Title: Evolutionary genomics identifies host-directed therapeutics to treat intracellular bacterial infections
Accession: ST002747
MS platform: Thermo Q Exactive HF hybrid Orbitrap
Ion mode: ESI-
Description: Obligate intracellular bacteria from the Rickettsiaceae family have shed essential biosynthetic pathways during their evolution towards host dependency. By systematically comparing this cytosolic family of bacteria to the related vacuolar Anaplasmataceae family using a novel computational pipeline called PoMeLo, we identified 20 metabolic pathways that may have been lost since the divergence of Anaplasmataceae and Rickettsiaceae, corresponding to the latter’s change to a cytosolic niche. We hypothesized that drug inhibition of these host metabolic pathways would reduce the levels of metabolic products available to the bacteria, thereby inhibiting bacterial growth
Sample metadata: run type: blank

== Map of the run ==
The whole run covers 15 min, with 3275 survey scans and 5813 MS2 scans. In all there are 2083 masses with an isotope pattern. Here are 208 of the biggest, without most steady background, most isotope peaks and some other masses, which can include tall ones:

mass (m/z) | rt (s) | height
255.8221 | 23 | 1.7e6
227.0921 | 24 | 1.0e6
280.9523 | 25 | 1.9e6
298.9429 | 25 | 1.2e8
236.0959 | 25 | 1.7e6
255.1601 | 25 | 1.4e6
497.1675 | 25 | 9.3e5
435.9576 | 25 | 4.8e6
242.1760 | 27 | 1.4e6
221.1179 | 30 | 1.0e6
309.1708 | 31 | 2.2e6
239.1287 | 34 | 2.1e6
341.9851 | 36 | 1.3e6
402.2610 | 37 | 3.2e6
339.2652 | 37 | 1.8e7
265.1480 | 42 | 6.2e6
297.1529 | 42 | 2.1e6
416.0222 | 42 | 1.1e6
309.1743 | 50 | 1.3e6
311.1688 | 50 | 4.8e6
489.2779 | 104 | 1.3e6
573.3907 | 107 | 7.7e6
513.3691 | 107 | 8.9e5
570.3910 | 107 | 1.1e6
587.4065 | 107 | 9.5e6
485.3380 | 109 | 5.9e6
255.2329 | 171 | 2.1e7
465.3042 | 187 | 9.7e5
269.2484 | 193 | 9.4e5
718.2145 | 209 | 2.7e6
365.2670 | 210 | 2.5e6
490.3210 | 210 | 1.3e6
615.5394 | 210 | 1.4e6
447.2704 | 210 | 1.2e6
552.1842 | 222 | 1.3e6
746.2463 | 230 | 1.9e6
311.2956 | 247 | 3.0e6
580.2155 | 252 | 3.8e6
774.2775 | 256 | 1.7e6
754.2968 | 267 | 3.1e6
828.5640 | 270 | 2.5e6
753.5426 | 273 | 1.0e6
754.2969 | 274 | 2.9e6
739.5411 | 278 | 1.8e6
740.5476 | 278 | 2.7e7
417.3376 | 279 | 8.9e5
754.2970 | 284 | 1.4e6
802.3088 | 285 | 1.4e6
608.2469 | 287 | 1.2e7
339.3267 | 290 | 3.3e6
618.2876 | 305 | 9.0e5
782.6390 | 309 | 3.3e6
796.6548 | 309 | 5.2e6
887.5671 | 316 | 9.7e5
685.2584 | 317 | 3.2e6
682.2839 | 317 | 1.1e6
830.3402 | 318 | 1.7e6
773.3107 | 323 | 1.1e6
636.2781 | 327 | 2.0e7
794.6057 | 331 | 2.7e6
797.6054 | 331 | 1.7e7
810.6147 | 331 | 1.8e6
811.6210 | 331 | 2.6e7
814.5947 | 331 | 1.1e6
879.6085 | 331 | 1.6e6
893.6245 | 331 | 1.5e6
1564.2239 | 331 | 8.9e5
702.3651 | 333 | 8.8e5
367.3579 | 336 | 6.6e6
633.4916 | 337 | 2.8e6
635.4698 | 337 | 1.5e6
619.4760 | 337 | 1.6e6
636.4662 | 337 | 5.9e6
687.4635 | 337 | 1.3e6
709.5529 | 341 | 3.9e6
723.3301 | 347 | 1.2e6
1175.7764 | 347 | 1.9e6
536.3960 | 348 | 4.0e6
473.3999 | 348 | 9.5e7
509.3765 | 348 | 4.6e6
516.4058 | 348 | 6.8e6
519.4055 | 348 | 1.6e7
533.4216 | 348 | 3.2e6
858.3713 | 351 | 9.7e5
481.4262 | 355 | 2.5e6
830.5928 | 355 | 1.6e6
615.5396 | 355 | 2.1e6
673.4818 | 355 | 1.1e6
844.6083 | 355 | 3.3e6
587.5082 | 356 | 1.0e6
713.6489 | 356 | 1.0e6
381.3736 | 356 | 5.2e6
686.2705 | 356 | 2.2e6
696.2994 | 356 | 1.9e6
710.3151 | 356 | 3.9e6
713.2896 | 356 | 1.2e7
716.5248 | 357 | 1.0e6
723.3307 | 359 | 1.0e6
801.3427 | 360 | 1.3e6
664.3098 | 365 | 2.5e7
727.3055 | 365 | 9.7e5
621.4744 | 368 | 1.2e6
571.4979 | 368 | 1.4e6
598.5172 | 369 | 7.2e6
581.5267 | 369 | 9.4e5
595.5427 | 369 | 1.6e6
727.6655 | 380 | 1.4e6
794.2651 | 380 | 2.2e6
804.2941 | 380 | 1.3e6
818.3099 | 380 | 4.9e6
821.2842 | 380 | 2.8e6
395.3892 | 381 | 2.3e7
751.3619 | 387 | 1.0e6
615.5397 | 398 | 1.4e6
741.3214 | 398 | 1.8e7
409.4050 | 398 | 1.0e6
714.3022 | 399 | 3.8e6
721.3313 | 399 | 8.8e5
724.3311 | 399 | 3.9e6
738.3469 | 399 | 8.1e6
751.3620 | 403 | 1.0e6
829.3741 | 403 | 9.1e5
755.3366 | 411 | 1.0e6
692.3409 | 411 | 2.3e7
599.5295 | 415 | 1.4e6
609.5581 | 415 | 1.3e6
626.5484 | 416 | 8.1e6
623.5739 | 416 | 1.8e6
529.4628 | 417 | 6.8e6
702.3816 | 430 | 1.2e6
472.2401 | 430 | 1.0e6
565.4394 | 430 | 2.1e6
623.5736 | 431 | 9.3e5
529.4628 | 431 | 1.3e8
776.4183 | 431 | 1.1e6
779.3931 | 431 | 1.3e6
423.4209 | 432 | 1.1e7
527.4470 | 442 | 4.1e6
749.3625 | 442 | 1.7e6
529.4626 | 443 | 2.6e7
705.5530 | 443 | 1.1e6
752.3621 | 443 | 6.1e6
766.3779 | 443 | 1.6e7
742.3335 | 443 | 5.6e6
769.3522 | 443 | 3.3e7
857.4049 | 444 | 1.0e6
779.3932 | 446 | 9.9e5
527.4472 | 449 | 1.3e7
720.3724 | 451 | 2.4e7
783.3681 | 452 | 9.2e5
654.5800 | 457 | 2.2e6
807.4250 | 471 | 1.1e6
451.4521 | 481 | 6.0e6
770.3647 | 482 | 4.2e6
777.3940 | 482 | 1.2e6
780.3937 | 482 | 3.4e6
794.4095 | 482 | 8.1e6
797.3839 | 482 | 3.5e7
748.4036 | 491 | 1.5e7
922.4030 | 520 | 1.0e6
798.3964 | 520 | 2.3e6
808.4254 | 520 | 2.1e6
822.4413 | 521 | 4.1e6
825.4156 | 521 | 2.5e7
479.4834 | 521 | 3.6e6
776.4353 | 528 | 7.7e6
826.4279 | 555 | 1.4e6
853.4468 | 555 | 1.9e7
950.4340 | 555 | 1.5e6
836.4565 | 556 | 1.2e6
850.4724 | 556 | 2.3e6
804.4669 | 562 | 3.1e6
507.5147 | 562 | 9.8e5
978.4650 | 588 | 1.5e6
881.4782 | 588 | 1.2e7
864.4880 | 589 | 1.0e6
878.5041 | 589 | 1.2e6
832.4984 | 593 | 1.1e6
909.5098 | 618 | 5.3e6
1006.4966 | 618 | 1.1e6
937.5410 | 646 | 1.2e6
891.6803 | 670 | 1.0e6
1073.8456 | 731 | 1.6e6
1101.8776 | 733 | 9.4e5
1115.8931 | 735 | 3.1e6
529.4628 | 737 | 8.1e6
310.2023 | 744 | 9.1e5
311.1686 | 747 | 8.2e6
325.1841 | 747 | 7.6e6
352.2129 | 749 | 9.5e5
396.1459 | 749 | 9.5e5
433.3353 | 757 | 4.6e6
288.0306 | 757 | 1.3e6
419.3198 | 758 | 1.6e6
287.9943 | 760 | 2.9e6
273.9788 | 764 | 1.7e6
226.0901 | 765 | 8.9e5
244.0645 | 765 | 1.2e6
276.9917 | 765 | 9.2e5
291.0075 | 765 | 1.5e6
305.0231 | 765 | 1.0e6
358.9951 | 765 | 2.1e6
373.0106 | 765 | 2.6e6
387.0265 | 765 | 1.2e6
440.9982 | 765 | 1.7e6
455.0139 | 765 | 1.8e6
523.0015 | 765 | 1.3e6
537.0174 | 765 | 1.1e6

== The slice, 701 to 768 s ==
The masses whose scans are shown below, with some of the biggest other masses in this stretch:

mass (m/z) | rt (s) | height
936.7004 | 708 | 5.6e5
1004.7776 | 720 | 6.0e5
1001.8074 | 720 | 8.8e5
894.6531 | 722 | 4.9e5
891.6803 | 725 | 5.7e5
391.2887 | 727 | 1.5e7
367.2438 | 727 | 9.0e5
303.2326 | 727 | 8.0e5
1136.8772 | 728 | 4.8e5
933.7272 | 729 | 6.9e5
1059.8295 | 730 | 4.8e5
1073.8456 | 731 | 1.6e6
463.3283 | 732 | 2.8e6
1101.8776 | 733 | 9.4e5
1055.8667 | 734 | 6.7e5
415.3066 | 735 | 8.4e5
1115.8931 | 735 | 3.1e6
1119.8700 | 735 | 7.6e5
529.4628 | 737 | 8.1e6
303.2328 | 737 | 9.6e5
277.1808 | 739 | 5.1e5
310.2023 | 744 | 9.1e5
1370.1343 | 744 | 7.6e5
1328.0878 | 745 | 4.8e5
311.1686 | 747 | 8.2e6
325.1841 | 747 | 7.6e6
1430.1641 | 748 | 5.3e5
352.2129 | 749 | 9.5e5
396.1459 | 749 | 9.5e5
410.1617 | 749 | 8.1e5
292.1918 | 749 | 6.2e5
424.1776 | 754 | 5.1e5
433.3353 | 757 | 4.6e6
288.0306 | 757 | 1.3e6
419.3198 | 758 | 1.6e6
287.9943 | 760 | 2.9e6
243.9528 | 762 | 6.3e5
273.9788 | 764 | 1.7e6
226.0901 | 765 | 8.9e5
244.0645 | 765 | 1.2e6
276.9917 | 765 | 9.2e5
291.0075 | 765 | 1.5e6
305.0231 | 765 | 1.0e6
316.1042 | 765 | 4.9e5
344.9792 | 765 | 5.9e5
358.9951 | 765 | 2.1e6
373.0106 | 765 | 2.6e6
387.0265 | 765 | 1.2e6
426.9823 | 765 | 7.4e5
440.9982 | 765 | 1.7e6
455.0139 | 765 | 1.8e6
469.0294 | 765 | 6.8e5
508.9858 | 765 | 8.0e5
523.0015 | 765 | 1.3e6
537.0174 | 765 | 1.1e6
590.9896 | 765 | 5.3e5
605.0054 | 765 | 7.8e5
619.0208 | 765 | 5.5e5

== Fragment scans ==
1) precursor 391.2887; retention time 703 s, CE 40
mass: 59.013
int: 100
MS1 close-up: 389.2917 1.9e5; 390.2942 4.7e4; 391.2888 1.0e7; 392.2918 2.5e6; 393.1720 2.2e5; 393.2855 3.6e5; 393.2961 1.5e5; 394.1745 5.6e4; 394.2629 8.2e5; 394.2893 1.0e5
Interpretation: Tentative composition C21H43O4S-. This ion alone may not settle the call.

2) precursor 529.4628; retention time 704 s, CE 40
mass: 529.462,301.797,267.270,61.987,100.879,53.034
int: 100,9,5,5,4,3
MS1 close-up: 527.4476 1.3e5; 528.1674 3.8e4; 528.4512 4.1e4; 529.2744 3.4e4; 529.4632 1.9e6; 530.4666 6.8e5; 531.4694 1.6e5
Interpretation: Tentative composition C35H61O3-.

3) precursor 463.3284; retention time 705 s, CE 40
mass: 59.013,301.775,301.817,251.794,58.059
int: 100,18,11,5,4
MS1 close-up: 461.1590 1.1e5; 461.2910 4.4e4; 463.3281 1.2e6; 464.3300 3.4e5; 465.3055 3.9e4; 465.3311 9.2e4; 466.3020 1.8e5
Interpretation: Tentative composition C24H47O8-. A better scan would help confirm this.

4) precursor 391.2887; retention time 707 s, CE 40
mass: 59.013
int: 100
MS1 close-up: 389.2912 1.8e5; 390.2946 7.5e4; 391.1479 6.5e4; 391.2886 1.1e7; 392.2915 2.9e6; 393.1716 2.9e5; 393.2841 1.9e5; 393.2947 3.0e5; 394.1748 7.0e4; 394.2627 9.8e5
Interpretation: Tentative composition C21H43O4S-. This ion alone may not settle the call.

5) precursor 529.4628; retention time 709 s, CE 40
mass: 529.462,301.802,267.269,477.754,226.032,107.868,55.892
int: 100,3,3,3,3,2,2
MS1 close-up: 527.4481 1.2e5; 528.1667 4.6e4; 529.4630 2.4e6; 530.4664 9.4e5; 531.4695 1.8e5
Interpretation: Tentative composition C35H61O3-. A better scan would help confirm this.

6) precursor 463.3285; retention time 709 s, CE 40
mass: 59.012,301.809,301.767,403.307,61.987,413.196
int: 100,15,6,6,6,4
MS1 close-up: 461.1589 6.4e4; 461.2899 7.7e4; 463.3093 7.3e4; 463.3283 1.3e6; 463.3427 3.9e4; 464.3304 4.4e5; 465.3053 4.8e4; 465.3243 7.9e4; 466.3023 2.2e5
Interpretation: Tentative composition C24H47O8-. A better scan would help confirm this.

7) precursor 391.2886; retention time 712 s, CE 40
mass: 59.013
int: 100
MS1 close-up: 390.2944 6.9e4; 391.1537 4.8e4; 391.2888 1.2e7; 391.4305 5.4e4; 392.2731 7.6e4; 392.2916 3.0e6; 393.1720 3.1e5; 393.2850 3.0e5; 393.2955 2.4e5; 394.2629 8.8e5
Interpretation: Tentative composition C21H43O4S-. This ion alone may not settle the call.

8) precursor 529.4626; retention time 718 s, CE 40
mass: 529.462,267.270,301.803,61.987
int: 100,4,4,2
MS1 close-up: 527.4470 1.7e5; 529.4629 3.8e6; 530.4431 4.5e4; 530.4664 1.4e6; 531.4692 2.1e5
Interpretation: Tentative composition C35H61O3-.

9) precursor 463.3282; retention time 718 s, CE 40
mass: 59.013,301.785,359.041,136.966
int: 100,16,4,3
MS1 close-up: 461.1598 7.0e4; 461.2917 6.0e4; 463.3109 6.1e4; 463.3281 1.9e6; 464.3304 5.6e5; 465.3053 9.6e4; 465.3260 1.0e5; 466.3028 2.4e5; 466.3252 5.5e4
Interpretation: Tentative composition C24H47O8-. A better scan would help confirm this.

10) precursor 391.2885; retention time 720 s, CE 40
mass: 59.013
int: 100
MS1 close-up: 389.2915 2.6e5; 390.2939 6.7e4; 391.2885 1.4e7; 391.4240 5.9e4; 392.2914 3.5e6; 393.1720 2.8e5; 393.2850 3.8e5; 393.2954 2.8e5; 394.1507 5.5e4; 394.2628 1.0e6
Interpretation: Tentative composition C21H43O4S-. This ion alone may not settle the call.

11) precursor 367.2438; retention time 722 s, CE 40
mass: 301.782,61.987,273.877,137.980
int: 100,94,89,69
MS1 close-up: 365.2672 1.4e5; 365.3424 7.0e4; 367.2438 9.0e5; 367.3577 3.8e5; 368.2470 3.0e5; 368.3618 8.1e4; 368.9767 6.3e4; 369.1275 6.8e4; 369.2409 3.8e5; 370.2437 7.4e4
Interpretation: Tentative composition C19H40ClO2S-. This ion alone may not settle the call.

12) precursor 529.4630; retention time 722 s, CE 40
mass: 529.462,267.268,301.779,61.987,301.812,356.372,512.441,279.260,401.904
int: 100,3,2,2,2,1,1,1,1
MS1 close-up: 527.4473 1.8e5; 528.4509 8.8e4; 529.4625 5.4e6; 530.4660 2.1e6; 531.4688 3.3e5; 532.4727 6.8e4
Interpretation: Tentative composition C35H61O3-.

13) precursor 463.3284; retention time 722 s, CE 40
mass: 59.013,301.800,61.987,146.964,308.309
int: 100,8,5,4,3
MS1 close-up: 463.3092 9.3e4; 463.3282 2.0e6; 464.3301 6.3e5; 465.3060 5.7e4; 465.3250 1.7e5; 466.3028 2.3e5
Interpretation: Tentative composition C24H47O8-. A better scan would help confirm this.

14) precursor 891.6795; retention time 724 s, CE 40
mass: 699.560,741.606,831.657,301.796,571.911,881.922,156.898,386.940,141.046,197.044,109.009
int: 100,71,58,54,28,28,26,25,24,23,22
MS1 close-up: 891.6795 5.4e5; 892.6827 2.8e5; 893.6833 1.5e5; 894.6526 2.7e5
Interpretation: Mass differences fit C2H4O2 to 831.657.

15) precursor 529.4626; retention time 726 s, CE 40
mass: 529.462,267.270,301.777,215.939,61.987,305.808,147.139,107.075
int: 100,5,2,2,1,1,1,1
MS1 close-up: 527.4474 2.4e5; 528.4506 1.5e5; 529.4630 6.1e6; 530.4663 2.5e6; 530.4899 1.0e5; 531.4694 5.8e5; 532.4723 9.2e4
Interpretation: Tentative composition C35H61O3-.

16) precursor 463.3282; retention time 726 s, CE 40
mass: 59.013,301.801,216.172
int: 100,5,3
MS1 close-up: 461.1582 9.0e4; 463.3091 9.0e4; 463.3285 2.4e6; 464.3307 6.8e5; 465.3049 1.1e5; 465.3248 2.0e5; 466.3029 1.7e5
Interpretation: Tentative composition C24H47O8-. A better scan would help confirm this.

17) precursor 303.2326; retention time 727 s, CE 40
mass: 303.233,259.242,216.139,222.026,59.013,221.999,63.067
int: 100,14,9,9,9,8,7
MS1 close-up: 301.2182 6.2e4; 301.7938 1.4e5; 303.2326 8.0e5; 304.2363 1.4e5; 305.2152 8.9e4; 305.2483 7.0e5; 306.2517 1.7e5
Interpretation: Tentative composition C20H31O2-.

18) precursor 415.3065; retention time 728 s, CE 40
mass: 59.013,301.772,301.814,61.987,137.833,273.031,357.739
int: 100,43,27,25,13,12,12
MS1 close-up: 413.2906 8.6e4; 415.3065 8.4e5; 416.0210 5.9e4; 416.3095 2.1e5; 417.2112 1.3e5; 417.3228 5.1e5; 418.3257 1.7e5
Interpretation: Tentative composition C23H43O6-. A better scan would help confirm this. Some main peaks are unassigned, so the spectrum may be mixed.

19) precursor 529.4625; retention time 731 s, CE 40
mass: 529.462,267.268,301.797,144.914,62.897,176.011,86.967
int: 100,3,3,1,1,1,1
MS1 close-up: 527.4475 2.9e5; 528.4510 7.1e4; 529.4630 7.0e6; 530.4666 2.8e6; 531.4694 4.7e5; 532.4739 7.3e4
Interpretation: Tentative composition C35H61O3-. A better scan would help confirm this.

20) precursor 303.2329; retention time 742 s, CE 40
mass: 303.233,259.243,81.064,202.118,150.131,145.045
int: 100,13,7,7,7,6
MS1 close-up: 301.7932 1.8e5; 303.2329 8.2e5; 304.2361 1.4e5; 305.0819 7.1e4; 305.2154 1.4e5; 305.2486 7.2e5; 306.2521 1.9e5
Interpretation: Composition C20H31O2-; not identified further.

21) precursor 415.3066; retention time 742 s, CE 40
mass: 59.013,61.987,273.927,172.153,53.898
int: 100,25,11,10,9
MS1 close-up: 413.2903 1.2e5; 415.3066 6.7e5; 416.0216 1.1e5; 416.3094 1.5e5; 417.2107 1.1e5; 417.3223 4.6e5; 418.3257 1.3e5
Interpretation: Tentative composition C23H43O6-.

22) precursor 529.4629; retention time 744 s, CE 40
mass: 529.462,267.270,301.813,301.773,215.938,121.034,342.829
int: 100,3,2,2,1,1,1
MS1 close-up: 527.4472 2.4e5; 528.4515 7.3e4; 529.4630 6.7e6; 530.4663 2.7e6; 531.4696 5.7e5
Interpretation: C35H61O3-; most likely C35H62O3 as [M-H]-. No structure assigned.

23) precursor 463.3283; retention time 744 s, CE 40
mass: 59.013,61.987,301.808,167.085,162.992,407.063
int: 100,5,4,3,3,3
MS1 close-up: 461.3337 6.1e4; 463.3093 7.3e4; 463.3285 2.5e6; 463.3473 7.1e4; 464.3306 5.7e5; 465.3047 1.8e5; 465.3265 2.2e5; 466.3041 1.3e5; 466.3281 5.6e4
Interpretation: Tentative composition C24H47O8-. A better scan would help confirm this.

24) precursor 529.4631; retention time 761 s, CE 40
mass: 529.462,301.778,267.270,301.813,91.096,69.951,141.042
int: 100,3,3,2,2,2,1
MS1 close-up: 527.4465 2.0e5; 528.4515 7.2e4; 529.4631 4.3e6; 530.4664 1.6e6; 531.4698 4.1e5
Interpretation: Tentative composition C35H61O3-.

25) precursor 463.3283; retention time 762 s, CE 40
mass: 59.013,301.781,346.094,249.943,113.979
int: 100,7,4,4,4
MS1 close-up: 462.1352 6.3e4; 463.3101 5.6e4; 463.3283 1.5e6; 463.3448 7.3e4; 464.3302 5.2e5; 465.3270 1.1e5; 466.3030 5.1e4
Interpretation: Tentative composition C24H47O8-. A better scan would help confirm this.

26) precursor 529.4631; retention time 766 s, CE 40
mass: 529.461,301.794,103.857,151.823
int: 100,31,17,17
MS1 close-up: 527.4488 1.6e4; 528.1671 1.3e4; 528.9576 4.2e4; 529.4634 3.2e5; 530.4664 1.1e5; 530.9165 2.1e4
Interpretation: Tentative composition C35H61O3-. A better scan would help confirm this.

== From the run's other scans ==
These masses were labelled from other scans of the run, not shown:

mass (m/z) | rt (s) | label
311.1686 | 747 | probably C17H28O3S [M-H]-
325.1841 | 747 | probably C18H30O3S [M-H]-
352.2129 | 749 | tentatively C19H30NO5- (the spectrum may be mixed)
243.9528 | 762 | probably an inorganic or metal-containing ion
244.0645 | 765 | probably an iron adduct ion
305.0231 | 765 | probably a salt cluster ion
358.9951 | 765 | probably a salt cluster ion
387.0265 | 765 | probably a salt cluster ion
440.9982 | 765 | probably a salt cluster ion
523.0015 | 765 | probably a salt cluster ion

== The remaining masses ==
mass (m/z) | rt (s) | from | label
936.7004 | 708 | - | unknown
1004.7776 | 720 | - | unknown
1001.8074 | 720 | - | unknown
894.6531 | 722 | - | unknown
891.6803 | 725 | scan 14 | unknown
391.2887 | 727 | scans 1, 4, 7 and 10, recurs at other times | tentatively C21H43O4S- (perhaps background, or a peak's tail)
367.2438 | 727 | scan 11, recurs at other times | tentatively C19H40ClO2S- (perhaps background, or a peak's tail)
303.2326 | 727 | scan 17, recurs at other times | tentatively C20H31O2- (perhaps background, or a peak's tail)
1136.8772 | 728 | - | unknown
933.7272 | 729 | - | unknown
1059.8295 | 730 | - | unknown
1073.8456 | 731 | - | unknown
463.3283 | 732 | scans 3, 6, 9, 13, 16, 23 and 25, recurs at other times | tentatively C24H47O8- (perhaps background, or a peak's tail)
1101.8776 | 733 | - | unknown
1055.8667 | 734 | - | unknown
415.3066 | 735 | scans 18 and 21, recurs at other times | tentatively C23H43O6- (the spectrum may be mixed) (perhaps background, or a peak's tail)
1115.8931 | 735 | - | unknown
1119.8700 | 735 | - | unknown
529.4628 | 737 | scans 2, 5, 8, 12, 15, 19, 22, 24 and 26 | probably C35H62O3 [M-H]-
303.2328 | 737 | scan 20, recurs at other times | probably C20H31O2- (perhaps background, or a peak's tail)
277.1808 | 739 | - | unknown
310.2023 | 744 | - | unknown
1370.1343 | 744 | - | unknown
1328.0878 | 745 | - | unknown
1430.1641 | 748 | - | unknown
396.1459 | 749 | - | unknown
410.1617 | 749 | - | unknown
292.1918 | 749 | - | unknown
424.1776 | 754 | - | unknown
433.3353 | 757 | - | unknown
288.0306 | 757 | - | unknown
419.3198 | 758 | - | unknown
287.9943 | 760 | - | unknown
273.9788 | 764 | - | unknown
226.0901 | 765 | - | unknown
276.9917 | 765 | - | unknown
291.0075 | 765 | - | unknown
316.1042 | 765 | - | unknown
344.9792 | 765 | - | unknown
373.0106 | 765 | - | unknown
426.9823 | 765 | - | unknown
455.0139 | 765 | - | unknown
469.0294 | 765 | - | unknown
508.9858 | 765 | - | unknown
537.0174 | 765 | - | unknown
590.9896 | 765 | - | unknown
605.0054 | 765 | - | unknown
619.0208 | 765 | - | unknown